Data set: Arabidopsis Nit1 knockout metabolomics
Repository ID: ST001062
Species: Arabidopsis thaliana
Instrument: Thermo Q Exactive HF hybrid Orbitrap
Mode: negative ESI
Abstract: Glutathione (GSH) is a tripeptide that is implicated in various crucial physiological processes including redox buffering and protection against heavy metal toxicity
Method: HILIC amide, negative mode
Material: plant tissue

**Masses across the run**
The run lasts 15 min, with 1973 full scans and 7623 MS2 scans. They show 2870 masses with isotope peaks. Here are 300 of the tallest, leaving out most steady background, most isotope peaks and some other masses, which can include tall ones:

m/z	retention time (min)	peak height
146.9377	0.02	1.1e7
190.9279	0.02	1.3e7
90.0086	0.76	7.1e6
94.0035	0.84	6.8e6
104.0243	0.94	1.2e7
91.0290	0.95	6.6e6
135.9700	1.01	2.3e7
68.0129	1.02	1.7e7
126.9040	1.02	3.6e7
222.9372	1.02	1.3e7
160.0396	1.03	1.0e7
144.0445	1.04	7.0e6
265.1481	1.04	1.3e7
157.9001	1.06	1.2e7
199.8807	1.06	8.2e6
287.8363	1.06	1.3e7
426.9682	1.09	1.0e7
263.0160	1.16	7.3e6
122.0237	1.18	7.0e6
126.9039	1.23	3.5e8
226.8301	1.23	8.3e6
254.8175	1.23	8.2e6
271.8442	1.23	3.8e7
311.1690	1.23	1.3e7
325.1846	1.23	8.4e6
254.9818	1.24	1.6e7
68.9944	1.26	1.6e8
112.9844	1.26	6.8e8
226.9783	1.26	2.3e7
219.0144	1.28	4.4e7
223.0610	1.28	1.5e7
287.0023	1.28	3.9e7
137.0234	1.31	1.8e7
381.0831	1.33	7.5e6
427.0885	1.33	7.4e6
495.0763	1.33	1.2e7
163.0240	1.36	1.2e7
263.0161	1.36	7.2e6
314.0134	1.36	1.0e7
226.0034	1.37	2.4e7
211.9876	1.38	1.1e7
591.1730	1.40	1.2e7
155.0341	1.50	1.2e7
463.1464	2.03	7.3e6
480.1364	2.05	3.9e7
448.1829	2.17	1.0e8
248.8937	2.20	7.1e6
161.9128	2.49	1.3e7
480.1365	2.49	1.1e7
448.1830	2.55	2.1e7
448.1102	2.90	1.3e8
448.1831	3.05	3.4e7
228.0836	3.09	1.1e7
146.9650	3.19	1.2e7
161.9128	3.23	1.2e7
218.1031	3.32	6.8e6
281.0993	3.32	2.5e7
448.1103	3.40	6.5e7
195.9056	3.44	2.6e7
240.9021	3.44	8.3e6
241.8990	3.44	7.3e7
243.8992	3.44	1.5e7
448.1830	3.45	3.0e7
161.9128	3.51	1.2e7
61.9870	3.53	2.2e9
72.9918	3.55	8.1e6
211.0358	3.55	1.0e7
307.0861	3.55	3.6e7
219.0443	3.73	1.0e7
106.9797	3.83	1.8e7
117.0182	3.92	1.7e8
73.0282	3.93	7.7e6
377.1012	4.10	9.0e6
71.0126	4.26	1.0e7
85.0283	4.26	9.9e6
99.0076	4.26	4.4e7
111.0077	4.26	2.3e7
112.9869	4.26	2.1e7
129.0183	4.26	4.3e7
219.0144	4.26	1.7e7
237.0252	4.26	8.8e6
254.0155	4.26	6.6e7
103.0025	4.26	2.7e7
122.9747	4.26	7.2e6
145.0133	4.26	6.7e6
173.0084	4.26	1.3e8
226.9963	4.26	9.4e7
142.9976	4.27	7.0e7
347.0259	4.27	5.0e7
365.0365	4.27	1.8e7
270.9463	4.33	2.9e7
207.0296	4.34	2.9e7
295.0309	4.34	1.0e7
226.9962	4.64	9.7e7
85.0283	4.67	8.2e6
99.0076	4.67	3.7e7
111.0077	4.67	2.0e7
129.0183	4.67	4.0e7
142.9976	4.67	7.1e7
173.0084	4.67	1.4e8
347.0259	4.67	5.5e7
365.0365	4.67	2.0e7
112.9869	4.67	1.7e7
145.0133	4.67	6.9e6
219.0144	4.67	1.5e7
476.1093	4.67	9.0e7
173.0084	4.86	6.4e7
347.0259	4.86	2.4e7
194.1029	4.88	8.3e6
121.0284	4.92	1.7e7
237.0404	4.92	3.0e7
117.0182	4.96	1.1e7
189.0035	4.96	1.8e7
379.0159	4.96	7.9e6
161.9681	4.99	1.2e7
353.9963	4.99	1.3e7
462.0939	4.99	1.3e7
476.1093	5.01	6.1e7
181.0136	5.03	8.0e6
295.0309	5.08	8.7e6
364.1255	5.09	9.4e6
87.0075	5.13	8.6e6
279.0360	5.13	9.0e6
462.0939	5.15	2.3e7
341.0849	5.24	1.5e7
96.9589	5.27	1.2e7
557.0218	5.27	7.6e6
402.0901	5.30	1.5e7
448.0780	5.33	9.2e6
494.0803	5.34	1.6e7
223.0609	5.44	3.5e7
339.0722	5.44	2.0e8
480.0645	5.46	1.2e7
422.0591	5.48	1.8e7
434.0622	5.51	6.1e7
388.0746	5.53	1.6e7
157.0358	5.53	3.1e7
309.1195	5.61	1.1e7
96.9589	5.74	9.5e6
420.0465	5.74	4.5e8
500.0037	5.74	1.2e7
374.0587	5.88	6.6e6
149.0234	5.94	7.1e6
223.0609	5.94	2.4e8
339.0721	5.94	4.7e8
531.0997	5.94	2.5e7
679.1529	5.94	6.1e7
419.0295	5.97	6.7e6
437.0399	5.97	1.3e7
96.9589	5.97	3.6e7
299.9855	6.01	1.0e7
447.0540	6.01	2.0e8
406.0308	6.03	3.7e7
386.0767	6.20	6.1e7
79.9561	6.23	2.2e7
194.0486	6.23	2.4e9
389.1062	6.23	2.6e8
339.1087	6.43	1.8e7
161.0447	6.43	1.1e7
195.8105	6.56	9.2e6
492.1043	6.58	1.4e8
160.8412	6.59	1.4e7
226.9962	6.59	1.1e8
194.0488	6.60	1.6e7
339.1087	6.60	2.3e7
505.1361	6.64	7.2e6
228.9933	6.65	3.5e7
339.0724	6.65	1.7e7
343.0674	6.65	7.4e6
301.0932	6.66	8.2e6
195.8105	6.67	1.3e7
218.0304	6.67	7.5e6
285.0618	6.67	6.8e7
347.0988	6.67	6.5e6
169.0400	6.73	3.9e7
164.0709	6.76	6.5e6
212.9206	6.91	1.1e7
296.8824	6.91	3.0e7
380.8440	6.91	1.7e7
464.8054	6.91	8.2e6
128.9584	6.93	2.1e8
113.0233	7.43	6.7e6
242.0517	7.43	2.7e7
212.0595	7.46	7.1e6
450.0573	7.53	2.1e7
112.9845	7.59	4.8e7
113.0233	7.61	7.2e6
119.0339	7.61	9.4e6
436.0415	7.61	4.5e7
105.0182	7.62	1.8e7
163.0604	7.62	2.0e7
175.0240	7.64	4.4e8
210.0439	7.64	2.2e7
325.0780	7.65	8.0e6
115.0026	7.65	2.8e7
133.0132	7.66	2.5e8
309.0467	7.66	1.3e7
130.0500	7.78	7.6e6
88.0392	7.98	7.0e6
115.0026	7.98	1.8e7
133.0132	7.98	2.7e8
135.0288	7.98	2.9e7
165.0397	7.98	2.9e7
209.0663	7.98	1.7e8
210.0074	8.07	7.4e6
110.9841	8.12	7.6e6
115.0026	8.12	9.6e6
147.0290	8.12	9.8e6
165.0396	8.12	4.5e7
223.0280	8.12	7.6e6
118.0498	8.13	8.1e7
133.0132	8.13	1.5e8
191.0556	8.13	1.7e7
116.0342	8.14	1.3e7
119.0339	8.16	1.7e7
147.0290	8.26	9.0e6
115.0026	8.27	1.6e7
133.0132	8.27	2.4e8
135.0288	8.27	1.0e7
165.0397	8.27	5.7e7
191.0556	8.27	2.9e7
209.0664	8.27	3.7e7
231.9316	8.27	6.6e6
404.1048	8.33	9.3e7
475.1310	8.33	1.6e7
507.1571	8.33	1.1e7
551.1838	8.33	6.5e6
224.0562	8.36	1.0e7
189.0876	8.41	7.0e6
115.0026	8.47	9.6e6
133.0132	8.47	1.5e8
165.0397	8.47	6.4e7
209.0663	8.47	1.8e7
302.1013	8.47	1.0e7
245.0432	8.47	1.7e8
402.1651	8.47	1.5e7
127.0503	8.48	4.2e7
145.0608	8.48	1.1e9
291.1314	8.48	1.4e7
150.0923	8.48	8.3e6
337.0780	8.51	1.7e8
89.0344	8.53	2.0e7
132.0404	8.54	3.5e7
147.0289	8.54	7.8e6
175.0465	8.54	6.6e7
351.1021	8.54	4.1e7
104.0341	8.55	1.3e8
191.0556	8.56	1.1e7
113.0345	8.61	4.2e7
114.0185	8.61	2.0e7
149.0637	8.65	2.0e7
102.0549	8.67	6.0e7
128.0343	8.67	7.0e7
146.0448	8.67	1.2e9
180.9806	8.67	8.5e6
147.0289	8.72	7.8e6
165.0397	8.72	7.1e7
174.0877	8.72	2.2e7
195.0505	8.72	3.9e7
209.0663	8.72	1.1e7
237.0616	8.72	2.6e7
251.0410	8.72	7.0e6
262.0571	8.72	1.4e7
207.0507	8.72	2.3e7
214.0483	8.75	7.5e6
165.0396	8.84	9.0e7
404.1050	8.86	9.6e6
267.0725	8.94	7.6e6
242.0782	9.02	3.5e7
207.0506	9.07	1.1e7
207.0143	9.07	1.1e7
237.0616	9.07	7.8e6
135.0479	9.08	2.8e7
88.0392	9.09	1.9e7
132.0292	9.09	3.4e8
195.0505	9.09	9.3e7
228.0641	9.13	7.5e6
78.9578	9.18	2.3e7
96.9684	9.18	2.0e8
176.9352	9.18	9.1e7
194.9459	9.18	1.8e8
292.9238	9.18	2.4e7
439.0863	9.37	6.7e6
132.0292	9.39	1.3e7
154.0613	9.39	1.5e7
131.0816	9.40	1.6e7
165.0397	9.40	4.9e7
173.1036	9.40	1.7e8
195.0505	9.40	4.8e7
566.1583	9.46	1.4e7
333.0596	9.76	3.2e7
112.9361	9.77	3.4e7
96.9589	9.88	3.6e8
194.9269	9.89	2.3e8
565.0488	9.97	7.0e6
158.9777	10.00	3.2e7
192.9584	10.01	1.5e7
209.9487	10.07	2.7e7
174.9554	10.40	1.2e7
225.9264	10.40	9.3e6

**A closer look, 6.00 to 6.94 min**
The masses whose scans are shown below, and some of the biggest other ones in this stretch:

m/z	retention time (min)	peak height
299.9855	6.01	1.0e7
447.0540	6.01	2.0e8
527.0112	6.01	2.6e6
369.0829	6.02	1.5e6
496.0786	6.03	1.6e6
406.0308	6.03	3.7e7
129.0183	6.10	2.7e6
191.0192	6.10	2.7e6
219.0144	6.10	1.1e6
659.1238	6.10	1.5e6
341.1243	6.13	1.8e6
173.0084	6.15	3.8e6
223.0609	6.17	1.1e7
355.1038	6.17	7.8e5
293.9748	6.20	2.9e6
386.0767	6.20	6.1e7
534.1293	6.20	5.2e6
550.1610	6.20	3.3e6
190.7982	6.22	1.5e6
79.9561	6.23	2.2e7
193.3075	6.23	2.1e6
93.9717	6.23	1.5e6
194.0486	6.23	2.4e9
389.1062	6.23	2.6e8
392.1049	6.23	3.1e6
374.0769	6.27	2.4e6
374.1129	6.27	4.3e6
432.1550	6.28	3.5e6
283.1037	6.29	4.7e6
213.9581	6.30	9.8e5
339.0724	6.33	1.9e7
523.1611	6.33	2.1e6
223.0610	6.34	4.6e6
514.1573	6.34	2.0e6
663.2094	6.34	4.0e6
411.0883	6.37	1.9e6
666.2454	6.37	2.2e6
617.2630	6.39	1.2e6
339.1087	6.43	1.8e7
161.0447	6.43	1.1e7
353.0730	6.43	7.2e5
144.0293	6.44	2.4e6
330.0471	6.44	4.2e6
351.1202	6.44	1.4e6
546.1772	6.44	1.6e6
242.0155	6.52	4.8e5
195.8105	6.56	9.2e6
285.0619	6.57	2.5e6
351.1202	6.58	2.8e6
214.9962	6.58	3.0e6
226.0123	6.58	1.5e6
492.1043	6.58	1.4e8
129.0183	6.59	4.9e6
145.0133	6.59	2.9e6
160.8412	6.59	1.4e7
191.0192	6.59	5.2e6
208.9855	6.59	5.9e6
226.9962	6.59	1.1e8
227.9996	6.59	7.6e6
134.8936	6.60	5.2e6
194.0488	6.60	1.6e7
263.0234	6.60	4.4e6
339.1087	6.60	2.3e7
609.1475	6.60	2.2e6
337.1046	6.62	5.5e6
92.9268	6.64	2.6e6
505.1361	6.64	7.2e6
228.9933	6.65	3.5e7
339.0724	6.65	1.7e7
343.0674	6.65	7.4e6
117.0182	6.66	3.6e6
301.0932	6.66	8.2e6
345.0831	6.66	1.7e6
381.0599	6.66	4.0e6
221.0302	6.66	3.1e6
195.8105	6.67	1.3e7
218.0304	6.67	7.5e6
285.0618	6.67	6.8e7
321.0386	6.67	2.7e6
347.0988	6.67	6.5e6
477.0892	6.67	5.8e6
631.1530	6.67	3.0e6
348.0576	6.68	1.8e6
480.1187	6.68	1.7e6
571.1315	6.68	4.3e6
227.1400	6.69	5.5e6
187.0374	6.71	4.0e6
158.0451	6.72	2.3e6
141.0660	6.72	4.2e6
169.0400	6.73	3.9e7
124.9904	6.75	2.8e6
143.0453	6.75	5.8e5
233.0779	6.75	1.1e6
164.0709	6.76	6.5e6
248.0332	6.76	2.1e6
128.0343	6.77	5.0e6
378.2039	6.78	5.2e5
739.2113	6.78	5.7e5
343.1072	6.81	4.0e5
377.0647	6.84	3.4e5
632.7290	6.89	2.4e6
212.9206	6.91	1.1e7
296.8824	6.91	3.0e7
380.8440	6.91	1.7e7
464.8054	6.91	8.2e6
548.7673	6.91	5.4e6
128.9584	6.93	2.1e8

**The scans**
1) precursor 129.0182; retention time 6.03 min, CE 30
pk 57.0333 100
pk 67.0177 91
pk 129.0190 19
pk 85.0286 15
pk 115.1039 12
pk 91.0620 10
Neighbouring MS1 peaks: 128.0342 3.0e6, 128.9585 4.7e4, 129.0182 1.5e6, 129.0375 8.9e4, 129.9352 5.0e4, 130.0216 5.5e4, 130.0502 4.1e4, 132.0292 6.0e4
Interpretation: Composition C5H5O4-; not identified further.
Annotated peaks: 129.0190 C5H5O4- (precursor); 85.0286 C4H5O2-; 67.0177 C4H3O-; 57.0333 C3H5O-

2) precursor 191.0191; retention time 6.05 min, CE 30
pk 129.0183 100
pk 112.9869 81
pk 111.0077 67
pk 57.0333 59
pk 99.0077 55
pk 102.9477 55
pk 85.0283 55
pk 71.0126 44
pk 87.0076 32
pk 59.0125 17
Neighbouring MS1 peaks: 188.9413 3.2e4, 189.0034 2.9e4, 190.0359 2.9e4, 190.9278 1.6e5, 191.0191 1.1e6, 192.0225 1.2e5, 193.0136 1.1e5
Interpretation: Composition C6H7O7-; not identified further.
Annotated peaks: 129.0183 C5H5O4-; 112.9869 C4HO4-; 111.0077 C5H3O3-; 99.0077 C4H3O3-; 87.0076 C3H3O3-; 85.0283 C4H5O2-; 71.0126 C3H3O2-; 59.0125 C2H3O2-; 57.0333 C3H5O-

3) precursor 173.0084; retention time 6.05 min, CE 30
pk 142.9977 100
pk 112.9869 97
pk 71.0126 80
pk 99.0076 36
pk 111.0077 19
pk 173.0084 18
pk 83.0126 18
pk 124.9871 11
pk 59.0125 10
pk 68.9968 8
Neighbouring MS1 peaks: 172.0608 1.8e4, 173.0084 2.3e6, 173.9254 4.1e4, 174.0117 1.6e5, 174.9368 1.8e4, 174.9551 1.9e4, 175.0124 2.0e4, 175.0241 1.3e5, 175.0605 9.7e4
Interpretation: [M-H]-, C6H6O6, O=C1OC(C(O)CO)C(=O)C1=O, Dehydroascorbic acid [level 2] Stereochemistry is not determined. (Organoheterocyclic compounds > Lactones).
Annotated peaks: 173.0084 C6H5O6- (precursor); 142.9977 C5H3O5-; 112.9869 C4HO4- (*C1OC(=O)C(=O)C1=O); 111.0077 C5H3O3-; 99.0076 C4H3O3-; 83.0126 C4H3O2-; 71.0126 C3H3O2-; 68.9968 C3HO2-; 59.0125 C2H3O2- acetate or sugar cross-ring ion

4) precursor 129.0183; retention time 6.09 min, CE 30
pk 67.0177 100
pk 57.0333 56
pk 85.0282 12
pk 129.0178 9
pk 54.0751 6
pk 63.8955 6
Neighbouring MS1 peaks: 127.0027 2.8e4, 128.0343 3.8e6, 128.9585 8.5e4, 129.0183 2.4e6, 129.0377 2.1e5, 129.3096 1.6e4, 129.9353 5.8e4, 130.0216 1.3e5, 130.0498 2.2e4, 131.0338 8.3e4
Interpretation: Composition C5H5O4-; not identified further.
Annotated peaks: 129.0178 C5H5O4- (precursor); 85.0282 C4H5O2-; 67.0177 C4H3O-; 57.0333 C3H5O-

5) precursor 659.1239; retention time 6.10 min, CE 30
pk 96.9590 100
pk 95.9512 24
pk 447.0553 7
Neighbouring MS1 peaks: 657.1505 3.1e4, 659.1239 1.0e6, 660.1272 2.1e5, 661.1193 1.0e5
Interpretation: Reads as inorganic or metal-containing ion.

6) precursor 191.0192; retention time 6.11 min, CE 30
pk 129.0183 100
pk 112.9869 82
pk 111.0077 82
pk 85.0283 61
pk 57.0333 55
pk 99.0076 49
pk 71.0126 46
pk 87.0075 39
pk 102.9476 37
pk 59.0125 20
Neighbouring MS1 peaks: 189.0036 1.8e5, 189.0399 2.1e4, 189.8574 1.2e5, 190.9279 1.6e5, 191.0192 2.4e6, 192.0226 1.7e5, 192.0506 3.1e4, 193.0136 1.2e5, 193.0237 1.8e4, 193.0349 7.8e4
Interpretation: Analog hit: Glucuronolactone | O=C1OC(C(=O)CO)C(O)C1O | [M-H]- | delta +15.9949 | +O. So [M-H]- of C6H8O7. The link is tentative.
Annotated peaks: 129.0183 C5H5O4-; 111.0077 C5H3O3-; 99.0076 C4H3O3-; 87.0075 C3H3O3-; 85.0283 C4H5O2-; 71.0126 C3H3O2-; 59.0125 C2H3O2-; 57.0333 C3H5O-

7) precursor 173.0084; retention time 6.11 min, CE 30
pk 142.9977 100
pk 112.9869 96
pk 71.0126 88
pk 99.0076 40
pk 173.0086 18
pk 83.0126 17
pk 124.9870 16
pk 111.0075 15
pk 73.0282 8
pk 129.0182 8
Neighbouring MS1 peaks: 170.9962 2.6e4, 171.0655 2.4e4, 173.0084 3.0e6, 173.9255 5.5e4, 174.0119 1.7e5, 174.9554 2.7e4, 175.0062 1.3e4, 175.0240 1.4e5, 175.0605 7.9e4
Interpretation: Level 2: Dehydroascorbic acid | C6H6O6 | [M-H]- | O=C1OC(C(O)CO)C(=O)C1=O Isomers are not excluded.
Annotated peaks: 173.0086 C6H5O6- (precursor); 142.9977 C5H3O5-; 129.0182 C5H5O4-; 112.9869 C4HO4- (*C1OC(=O)C(=O)C1=O); 111.0075 C5H3O3-; 99.0076 C4H3O3-; 83.0126 C4H3O2-; 73.0282 C3H5O2-; 71.0126 C3H3O2-

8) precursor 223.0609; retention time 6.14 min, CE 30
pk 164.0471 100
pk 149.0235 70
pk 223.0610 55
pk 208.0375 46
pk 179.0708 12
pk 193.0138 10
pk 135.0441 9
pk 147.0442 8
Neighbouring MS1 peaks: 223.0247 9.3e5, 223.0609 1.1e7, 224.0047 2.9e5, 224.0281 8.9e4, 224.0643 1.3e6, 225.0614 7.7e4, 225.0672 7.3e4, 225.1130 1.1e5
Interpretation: Sinapic acid, C11H12O5, [M-H]-, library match (level 2). SMILES COc1cc(C=CC(=O)O)cc(OC)c1O. Compound class: Cinnamic acids and derivatives.
Annotated peaks: 223.0610 C11H11O5- (precursor); 208.0375 C10H8O5-•; 193.0138 C9H5O5-; 179.0708 C10H11O3-; 164.0471 C9H8O3-•; 149.0235 C8H5O3-; 135.0441 C8H7O2-

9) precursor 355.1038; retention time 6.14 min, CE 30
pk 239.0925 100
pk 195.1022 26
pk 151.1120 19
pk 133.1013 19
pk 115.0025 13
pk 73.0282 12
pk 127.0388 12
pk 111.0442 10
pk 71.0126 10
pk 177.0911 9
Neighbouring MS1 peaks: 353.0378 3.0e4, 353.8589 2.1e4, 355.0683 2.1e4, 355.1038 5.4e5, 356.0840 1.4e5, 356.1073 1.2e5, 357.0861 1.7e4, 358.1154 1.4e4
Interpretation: C16H19O9-; most likely C16H20O9 as [M-H]-. No structure assigned.
Annotated peaks: 195.1022 C11H15O3-; 177.0911 C11H13O2-; 151.1120 C10H15O-; 133.1013 C10H13-; 127.0388 C6H7O3-; 115.0025 C4H3O4-; 111.0442 C6H7O2-; 73.0282 C3H5O2-; 71.0126 C3H3O2-

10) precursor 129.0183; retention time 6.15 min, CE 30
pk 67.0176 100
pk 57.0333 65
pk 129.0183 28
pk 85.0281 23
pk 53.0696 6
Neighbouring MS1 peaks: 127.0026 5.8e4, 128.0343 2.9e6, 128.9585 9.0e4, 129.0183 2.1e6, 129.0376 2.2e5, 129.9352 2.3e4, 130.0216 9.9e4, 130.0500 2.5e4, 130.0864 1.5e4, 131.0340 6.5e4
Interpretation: Composition C5H5O4-; not identified further.
Annotated peaks: 129.0183 C5H5O4- (precursor); 85.0281 C4H5O2-; 67.0176 C4H3O-; 57.0333 C3H5O-

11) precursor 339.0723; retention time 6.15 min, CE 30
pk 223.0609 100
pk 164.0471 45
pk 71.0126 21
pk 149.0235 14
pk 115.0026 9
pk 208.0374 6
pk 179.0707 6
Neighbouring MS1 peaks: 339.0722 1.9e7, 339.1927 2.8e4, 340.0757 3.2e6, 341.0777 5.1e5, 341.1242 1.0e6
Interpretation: Sinapoyl malate, C15H16O9, [M-H]-, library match (level 2). SMILES COc1cc(C=CC(=O)OC(CC(=O)O)C(=O)O)cc(OC)c1O Isomers are not excluded.
Annotated peaks: 223.0609 C11H11O5- (*OC(=O)C=Cc1cc(OC)c(O)c(OC)c1); 179.0707 C10H11O3- (*C=Cc1cc(OC)c(O)c(OC)c1); 164.0471 C9H8O3-•; 149.0235 C8H5O3-; 115.0026 C4H3O4- (*C(CC(=O)O)C(=O)O); 71.0126 C3H3O2-

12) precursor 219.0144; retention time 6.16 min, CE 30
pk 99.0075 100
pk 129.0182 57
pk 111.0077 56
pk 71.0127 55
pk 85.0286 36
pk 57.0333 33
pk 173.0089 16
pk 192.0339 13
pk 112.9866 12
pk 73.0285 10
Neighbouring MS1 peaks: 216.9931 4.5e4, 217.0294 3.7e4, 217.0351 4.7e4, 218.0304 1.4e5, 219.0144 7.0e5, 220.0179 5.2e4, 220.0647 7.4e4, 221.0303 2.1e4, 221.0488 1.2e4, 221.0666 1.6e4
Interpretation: Composition C7H7O8-; not identified further.
Annotated peaks: 173.0089 C6H5O6-; 129.0182 C5H5O4-; 112.9866 C4HO4-; 111.0077 C5H3O3-; 99.0075 C4H3O3-; 85.0286 C4H5O2-; 73.0285 C3H5O2-; 71.0127 C3H3O2-; 57.0333 C3H5O-

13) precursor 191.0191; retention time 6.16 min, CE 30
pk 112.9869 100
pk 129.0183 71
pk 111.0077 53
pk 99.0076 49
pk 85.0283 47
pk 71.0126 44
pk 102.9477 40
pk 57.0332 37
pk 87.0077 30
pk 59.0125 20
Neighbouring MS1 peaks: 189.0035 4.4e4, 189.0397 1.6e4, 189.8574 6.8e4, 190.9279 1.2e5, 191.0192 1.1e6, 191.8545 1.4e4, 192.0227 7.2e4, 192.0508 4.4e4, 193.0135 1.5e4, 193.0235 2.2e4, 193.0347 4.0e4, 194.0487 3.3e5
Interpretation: Composition C6H7O7-; not identified further.
Annotated peaks: 129.0183 C5H5O4-; 112.9869 C4HO4-; 111.0077 C5H3O3-; 99.0076 C4H3O3-; 87.0077 C3H3O3-; 85.0283 C4H5O2-; 71.0126 C3H3O2-; 59.0125 C2H3O2-; 57.0332 C3H5O-

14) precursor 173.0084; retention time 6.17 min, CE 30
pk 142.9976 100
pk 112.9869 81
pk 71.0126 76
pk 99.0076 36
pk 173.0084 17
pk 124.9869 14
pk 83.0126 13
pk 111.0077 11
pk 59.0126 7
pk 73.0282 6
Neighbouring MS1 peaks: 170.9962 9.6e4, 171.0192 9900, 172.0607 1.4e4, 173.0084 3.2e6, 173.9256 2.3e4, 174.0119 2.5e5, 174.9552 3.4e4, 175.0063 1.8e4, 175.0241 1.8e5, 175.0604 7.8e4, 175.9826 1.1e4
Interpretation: Level 2: Dehydroascorbic acid | C6H6O6 | [M-H]- | OCC(O)C1OC(=O)C(=O)C1=O. (Organoheterocyclic compounds > Lactones).
Annotated peaks: 173.0084 C6H5O6- (precursor); 142.9976 C5H3O5-; 112.9869 C4HO4- (*C1OC(=O)C(=O)C1=O); 111.0077 C5H3O3-; 99.0076 C4H3O3-; 83.0126 C4H3O2-; 73.0282 C3H5O2-; 71.0126 C3H3O2-; 59.0126 C2H3O2- acetate or sugar cross-ring ion

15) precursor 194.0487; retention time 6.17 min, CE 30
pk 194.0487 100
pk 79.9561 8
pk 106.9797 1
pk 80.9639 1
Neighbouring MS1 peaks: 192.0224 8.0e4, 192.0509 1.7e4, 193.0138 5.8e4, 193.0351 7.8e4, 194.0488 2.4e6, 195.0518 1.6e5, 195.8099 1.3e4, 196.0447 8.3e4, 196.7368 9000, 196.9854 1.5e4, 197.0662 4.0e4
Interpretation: [M-H]- of C6H13NO4S: MES, O=S(=O)(O)CCN1CCOCC1.
Chance of each structure for C6H13NO4S [M-H]-: MES, O=S(=O)(O)CCN1CCOCC1 0.91; other 0.09
Annotated peaks: 194.0487 C6H12NO4S- (precursor); 106.9797 C2H3O3S-; 80.9639 HO3S-

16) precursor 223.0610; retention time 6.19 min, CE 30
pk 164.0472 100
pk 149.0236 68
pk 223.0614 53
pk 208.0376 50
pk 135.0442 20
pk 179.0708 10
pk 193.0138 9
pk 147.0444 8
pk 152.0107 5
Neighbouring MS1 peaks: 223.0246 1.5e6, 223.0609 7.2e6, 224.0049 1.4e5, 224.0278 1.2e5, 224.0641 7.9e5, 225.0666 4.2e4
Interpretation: Putatively Sinapic acid (C11H12O5, [M-H]-): COc1cc(C=CC(=O)O)cc(OC)c1O No standard was run, so an isomer is possible.
Annotated peaks: 223.0614 C11H11O5- (precursor); 193.0138 C9H5O5-; 179.0708 C10H11O3-; 164.0472 C9H8O3-•; 149.0236 C8H5O3-; 135.0442 C8H7O2-

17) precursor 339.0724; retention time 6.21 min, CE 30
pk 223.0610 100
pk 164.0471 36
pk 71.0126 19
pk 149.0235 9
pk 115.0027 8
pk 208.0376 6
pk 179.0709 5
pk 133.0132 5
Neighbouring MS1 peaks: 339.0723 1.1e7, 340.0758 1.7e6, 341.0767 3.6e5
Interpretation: Sinapoyl malate, C15H16O9, [M-H]-, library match (level 2). SMILES C(C(=O)O)C(OC(=O)C=Cc1cc(OC)c(O)c(OC)c1)C(=O)O Regioisomers cannot be ruled out by MS2. Compound class: Phenylpropanoids and polyketides / Cinnamic acids and derivatives.
Annotated peaks: 179.0709 C10H11O3- (*C=Cc1cc(OC)c(O)c(OC)c1); 164.0471 C9H8O3-•; 149.0235 C8H5O3-; 133.0132 C4H5O5- (*OC(CC(=O)O)C(=O)O); 115.0027 C4H3O4- (*C(CC(=O)O)C(=O)O); 71.0126 C3H3O2-

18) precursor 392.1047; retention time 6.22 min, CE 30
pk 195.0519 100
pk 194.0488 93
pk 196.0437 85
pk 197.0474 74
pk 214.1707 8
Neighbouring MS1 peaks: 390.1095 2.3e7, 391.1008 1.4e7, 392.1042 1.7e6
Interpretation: Ranked ion formulas (unconfirmed): C15H22NO9S- 0.12. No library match.

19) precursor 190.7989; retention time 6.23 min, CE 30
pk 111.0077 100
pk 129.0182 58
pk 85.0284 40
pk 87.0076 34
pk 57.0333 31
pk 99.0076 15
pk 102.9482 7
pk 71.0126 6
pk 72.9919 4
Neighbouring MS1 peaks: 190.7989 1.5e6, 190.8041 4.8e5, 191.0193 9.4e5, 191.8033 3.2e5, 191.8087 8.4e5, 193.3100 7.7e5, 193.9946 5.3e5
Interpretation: Formula: undetermined. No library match.

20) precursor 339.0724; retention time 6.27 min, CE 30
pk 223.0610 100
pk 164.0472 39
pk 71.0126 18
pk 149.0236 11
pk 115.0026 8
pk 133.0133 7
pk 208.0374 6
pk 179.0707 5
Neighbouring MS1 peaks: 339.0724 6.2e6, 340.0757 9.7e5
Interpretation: [M-H]- of Sinapoyl malate (C15H16O9); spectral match. COc1cc(C=CC(=O)OC(CC(=O)O)C(=O)O)cc(OC)c1O No standard was run, so an isomer is possible. (Cinnamic acids and derivatives).
Annotated peaks: 179.0707 C10H11O3- (*C=Cc1cc(OC)c(O)c(OC)c1); 164.0472 C9H8O3-•; 149.0236 C8H5O3-; 133.0133 C4H5O5- (*OC(CC(=O)O)C(=O)O); 115.0026 C4H3O4- (*C(CC(=O)O)C(=O)O); 71.0126 C3H3O2-

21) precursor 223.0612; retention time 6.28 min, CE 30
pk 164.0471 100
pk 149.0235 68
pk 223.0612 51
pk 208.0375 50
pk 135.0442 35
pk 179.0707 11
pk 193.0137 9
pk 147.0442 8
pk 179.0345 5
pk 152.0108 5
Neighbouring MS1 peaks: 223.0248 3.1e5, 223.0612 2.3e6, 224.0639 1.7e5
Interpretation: Sinapic acid, C11H12O5, [M-H]-, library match (level 2). SMILES Oc1c(OC)cc(C=CC(=O)O)cc1OC. Belongs to Phenylpropanoids and polyketides / Cinnamic acids and derivatives.
Annotated peaks: 223.0612 C11H11O5- (precursor); 208.0375 C10H8O5-•; 193.0137 C9H5O5-; 179.0707 C10H11O3-; 164.0471 C9H8O3-•; 149.0235 C8H5O3-; 135.0442 C8H7O2-

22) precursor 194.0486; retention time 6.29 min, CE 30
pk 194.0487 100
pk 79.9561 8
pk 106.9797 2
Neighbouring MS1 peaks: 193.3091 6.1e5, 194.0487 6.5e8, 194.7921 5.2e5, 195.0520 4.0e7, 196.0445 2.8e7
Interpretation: [M-H]- of C6H13NO4S: MES, O=S(=O)(O)CCN1CCOCC1.
Chance of each structure for C6H13NO4S [M-H]-: MES, O=S(=O)(O)CCN1CCOCC1 0.91; other 0.09
Annotated peaks: 194.0487 C6H12NO4S- (precursor); 106.9797 C2H3O3S-

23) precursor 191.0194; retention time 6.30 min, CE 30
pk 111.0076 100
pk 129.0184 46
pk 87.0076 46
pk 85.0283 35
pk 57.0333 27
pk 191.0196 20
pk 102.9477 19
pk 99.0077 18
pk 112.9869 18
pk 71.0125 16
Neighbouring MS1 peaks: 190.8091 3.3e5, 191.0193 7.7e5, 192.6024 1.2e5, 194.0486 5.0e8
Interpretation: Composition C6H7O7-; not identified further.
Annotated peaks: 191.0196 C6H7O7- (precursor); 129.0184 C5H5O4-; 112.9869 C4HO4-; 111.0076 C5H3O3-; 99.0077 C4H3O3-; 87.0076 C3H3O3-; 85.0283 C4H5O2-; 71.0125 C3H3O2-; 57.0333 C3H5O-

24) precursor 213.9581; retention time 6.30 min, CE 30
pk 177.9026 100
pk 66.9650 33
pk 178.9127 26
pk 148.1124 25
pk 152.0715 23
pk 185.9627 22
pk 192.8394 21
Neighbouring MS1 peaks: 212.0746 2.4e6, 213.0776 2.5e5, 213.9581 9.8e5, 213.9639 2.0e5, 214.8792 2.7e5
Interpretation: Reads as inorganic or metal-containing ion.

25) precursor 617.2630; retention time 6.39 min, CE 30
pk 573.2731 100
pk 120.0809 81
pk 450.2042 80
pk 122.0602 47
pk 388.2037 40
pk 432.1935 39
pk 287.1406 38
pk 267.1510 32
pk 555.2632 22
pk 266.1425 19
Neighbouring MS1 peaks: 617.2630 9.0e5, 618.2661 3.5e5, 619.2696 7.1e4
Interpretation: Low-mass fragments fit 120.0809 C8H10N-. Formula: undetermined. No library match.

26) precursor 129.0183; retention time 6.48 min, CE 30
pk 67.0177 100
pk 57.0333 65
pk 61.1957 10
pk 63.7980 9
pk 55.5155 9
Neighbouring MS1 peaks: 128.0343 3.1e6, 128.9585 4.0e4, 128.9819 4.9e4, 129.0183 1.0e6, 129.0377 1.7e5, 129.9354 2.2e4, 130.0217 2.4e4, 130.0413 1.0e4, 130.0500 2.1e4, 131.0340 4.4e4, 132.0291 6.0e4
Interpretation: Composition C5H5O4-; not identified further.
Annotated peaks: 67.0177 C4H3O-; 57.0333 C3H5O-

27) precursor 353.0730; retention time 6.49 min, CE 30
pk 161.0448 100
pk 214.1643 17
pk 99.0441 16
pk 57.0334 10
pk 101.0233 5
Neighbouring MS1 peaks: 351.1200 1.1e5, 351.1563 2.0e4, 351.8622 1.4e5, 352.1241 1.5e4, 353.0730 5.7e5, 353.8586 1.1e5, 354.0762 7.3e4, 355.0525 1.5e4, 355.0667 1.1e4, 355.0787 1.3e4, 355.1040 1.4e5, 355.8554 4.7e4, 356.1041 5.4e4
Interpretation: Best ion formula, uncertain: C12H17O12-.
Annotated peaks: 161.0448 C6H9O5-; 101.0233 C4H5O3-; 99.0441 C5H7O2-; 57.0334 C3H5O-

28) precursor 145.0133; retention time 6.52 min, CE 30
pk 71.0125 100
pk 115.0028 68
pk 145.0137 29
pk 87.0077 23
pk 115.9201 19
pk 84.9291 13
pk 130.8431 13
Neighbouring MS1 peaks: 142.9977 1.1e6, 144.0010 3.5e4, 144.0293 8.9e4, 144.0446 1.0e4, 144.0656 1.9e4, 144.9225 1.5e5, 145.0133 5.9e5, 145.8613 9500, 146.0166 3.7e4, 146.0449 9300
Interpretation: Best ion formula, uncertain: C5H5O5-. This ion alone may not settle the call.
Annotated peaks: 145.0137 C5H5O5- (precursor); 115.0028 C4H3O4-; 87.0077 C3H3O3-; 71.0125 C3H3O2-

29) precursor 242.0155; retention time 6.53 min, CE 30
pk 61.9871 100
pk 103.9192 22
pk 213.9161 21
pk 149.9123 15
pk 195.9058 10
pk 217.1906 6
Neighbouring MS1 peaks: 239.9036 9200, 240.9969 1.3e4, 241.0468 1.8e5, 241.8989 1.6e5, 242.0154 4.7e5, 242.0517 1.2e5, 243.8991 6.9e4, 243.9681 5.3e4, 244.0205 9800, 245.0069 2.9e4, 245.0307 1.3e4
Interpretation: Reads as inorganic or metal-containing ion.

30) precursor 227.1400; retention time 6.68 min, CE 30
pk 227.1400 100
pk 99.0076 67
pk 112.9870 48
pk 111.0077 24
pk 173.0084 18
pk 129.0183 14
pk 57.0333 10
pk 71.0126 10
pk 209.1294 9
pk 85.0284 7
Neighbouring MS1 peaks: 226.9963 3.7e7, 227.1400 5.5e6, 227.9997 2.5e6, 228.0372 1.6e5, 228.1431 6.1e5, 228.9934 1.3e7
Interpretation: C11H19N2O3-; most likely C11H20N2O3 as [M-H]-. No structure assigned. Class: Carboxylic acids and derivatives. The spectrum may be mixed.
Chance of each structure for C11H20N2O3 [M-H]-: 2-amino-5-(cyclohexylamino)-5-oxopentanoic acid, NC(CCC(=O)NC1CCCCC1)C(=O)O 0.44; other 0.56
Annotated peaks: 227.1400 C11H19N2O3- (precursor); 111.0077 C5H3O3-; 99.0076 C4H3O3-; 85.0284 C4H5O2-; 71.0126 C3H3O2-; 57.0333 C3H5O-

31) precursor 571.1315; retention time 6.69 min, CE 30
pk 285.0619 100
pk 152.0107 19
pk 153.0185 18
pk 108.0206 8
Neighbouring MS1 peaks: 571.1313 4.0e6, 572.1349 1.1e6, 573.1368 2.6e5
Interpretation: Composition C24H27O16-; not identified further.

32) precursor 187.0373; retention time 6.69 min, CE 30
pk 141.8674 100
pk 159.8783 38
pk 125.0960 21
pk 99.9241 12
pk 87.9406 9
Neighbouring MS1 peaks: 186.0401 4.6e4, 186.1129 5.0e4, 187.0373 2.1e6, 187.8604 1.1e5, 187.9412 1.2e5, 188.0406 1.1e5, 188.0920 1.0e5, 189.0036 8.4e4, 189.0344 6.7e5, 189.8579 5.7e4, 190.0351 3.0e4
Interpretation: Reads as inorganic or metal-containing ion.

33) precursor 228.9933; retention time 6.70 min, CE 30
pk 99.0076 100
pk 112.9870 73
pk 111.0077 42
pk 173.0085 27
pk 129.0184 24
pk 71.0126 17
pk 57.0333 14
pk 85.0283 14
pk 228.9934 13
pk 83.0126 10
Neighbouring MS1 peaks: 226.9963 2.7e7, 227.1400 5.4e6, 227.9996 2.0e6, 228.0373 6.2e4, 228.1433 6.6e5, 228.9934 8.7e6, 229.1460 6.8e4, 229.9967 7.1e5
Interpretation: C6H8ClO7-; most likely C6H9ClO7 as [M-H]-. No structure assigned. The selected precursor is its M+2 isotope peak.

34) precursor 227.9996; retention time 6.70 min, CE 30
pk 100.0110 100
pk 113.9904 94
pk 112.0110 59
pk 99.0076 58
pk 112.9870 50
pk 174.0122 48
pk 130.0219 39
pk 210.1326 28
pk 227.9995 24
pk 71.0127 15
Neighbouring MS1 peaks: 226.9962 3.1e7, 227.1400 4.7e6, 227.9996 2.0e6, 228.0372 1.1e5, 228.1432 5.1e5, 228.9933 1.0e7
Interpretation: Best ion formula, uncertain: C6H8ClO7-. The selected precursor is its M+1 isotope peak.

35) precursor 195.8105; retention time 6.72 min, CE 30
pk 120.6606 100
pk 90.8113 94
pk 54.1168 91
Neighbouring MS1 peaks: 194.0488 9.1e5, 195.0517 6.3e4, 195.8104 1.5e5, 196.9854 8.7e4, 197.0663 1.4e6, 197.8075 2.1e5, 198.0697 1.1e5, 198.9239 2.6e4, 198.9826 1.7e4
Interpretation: Reads as inorganic or metal-containing ion. This scan alone may not settle the call.

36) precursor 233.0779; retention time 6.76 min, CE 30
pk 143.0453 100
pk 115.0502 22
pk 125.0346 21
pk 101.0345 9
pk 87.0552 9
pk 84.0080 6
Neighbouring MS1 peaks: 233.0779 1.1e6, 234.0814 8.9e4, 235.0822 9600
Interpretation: [M-H]- of C8H14N2O6; best candidate, uncertain: O=CNCC(=O)NC1OC(CO)C(O)C1O. Class: Carboxylic acids and derivatives.
Chance of each structure for C8H14N2O6 [M-H]-: O=CNCC(=O)NC1OC(CO)C(O)C1O 0.54; NC(=O)CN(C=O)C1OC(CO)C(O)C1O 0.03; O=CNCC(=O)NC1OCC(O)C(O)C1O (in silico) 0.03; other 0.40
Annotated peaks: 143.0453 C5H7N2O3-; 125.0346 C5H5N2O2-; 115.0502 C4H7N2O2-; 101.0345 C3H5N2O2-; 87.0552 C3H7N2O-; 84.0080 C3H2NO2-

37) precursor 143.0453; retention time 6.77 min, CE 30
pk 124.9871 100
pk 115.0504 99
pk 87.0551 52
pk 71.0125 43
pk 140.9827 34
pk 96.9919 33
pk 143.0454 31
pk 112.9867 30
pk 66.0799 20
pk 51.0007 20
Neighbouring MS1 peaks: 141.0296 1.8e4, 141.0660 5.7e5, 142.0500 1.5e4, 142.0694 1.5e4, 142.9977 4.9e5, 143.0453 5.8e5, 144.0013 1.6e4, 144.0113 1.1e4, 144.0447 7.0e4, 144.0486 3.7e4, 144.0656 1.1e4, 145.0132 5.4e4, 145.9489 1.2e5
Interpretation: Appears at about the same time as scan 36, which has this ion among its fragments, so it may be a piece broken off in the ion source. Going by this scan only: Precursor loses CO to 115.0504. Low-mass fragments fit 87.0551 C3H7N2O-, 71.0125 C3H3O2-. Formula: undetermined. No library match.

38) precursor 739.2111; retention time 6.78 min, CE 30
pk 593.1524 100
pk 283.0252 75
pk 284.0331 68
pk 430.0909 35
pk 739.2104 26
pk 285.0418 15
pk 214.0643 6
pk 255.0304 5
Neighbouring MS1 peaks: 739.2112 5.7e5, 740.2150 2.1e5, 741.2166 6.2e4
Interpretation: Composition C33H39O19-; not identified further.

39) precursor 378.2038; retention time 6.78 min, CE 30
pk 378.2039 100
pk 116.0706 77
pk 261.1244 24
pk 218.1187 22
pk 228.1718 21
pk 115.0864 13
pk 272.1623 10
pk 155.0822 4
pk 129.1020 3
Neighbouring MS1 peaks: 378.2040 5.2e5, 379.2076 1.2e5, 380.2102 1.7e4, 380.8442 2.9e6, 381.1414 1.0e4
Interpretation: Low-mass fragments fit 116.0706 C5H10NO2-, 115.0864 C5H11N2O-. Formula: undetermined. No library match.

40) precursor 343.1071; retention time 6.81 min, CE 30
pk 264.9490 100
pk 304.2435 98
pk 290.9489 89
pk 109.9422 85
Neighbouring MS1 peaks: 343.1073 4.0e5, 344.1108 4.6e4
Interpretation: Best ion formula, uncertain: C12H23O9S-. This scan alone may not settle the call. Some main peaks are unassigned, so the spectrum may be mixed.

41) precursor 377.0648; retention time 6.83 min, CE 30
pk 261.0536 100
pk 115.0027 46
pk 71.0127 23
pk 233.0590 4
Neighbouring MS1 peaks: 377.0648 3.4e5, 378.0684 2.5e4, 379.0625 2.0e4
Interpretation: Low-mass fragments fit 115.0027 C4H3O4-, 71.0127 C3H3O2-. Ranked ion formulas (unconfirmed): C17H17N2O4S2- 0.21; C21H13O7- 0.18. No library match.

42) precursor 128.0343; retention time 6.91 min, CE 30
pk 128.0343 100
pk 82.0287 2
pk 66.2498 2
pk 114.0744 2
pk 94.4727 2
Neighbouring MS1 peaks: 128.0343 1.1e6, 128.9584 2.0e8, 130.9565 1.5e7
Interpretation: Best ion formula, uncertain: C5H6NO3-. This scan alone may not settle the call.

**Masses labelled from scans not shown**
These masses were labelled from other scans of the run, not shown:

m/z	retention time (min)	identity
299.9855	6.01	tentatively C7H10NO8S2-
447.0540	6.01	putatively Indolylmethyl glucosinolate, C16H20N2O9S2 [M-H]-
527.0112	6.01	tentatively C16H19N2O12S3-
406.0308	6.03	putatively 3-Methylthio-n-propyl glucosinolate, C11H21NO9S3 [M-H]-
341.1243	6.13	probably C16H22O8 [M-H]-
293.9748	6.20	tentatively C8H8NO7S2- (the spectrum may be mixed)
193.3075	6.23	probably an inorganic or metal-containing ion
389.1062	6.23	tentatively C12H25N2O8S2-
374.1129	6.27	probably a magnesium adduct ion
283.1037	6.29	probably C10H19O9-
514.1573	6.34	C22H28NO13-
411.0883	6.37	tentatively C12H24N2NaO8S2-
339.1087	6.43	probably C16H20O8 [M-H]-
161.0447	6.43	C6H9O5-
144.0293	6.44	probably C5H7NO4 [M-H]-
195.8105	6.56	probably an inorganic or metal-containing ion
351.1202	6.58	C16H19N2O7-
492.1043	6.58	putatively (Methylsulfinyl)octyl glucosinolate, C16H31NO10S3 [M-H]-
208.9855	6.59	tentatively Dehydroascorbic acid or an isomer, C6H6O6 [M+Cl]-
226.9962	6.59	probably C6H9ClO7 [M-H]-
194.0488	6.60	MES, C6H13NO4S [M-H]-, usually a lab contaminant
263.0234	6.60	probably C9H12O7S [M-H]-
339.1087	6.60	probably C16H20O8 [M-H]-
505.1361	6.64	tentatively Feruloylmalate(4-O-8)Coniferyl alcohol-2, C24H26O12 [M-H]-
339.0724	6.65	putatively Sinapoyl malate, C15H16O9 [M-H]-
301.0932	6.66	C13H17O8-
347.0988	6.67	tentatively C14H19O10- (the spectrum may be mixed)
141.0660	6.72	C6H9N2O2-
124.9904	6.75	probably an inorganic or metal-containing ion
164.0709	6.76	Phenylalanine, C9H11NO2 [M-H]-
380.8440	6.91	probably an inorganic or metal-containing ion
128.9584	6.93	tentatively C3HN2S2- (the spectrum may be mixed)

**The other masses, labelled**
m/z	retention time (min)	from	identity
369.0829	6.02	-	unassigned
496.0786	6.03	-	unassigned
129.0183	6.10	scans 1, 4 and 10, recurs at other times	C5H5O4- (perhaps background, or a peak's tail)
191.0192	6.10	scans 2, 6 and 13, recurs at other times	probably C6H8O7 [M-H]- (perhaps background, or a peak's tail)
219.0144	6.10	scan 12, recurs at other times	C7H7O8- (perhaps background, or a peak's tail)
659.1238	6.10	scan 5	probably an inorganic or metal-containing ion
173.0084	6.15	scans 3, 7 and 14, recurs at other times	putatively Dehydroascorbic acid, C6H6O6 [M-H]- (perhaps background, or a peak's tail)
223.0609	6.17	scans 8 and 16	putatively Sinapic acid, C11H12O5 [M-H]-
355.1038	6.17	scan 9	probably C16H20O9 [M-H]-
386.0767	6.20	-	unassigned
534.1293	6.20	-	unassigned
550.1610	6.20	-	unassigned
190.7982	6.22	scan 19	unassigned
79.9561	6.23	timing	probably an in-source fragment of the molecule that gives 194.0486 (MES), usually a lab contaminant
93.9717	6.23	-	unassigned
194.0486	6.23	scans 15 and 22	MES, C6H13NO4S [M-H]-, usually a lab contaminant
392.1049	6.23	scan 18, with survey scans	probably an isotope peak of 389.1062
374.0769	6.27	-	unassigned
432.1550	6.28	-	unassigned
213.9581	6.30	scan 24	probably an inorganic or metal-containing ion
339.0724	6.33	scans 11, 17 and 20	putatively Sinapoyl malate, C15H16O9 [M-H]-
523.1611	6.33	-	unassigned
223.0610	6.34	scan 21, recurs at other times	putatively Sinapic acid, C11H12O5 [M-H]- (perhaps background, or a peak's tail)
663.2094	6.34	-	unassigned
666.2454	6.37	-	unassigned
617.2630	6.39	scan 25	unassigned
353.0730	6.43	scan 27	tentatively C12H17O12-
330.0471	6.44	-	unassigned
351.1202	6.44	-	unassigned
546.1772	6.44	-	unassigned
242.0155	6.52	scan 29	probably an inorganic or metal-containing ion
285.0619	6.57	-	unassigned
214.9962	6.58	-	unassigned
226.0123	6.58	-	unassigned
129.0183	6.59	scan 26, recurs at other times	C5H5O4- (perhaps background, or a peak's tail)
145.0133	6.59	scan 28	tentatively C5H5O5-
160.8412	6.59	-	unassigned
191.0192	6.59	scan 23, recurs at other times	C6H7O7- (perhaps background, or a peak's tail)
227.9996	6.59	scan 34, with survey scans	probably an isotope peak of 226.9962
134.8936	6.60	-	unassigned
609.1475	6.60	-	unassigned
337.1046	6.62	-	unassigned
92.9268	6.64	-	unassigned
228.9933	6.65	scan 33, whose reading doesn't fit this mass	unassigned
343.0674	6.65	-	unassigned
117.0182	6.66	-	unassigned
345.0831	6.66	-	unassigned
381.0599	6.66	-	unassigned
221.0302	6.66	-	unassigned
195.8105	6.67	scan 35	probably an inorganic or metal-containing ion
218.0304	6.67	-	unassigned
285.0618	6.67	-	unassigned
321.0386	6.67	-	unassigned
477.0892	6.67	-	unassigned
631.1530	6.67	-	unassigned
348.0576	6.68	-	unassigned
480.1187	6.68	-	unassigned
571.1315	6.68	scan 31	probably C24H27O16-
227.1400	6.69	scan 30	probably C11H20N2O3 [M-H]- (the spectrum may be mixed)
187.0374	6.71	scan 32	probably an inorganic or metal-containing ion
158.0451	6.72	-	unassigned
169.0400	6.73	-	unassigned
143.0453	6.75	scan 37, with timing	probably an in-source fragment of the molecule that gives 233.0779 (tentatively O=CNCC(=O)NC1OC(CO)C(O)C1O)
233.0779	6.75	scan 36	tentatively O=CNCC(=O)NC1OC(CO)C(O)C1O, C8H14N2O6 [M-H]-
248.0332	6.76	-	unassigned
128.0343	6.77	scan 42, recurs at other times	tentatively C5H6NO3- (perhaps background, or a peak's tail)
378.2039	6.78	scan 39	unassigned
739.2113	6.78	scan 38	probably C33H39O19-
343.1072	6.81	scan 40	tentatively C12H23O9S- (the spectrum may be mixed)
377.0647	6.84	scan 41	unassigned
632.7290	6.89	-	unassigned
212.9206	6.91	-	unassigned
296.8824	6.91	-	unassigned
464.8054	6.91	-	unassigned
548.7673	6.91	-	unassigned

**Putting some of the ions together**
- At 6.23 min, 2 masses probably come from one molecule, MES (C6H13NO4S), usually a lab contaminant: 194.0486 [M-H]- and 79.9561 fragment.
- At 6.75 min, 2 masses probably come from one molecule, tentatively O=CNCC(=O)NC1OC(CO)C(O)C1O (C8H14N2O6): 233.0779 [M-H]- and 143.0453 fragment.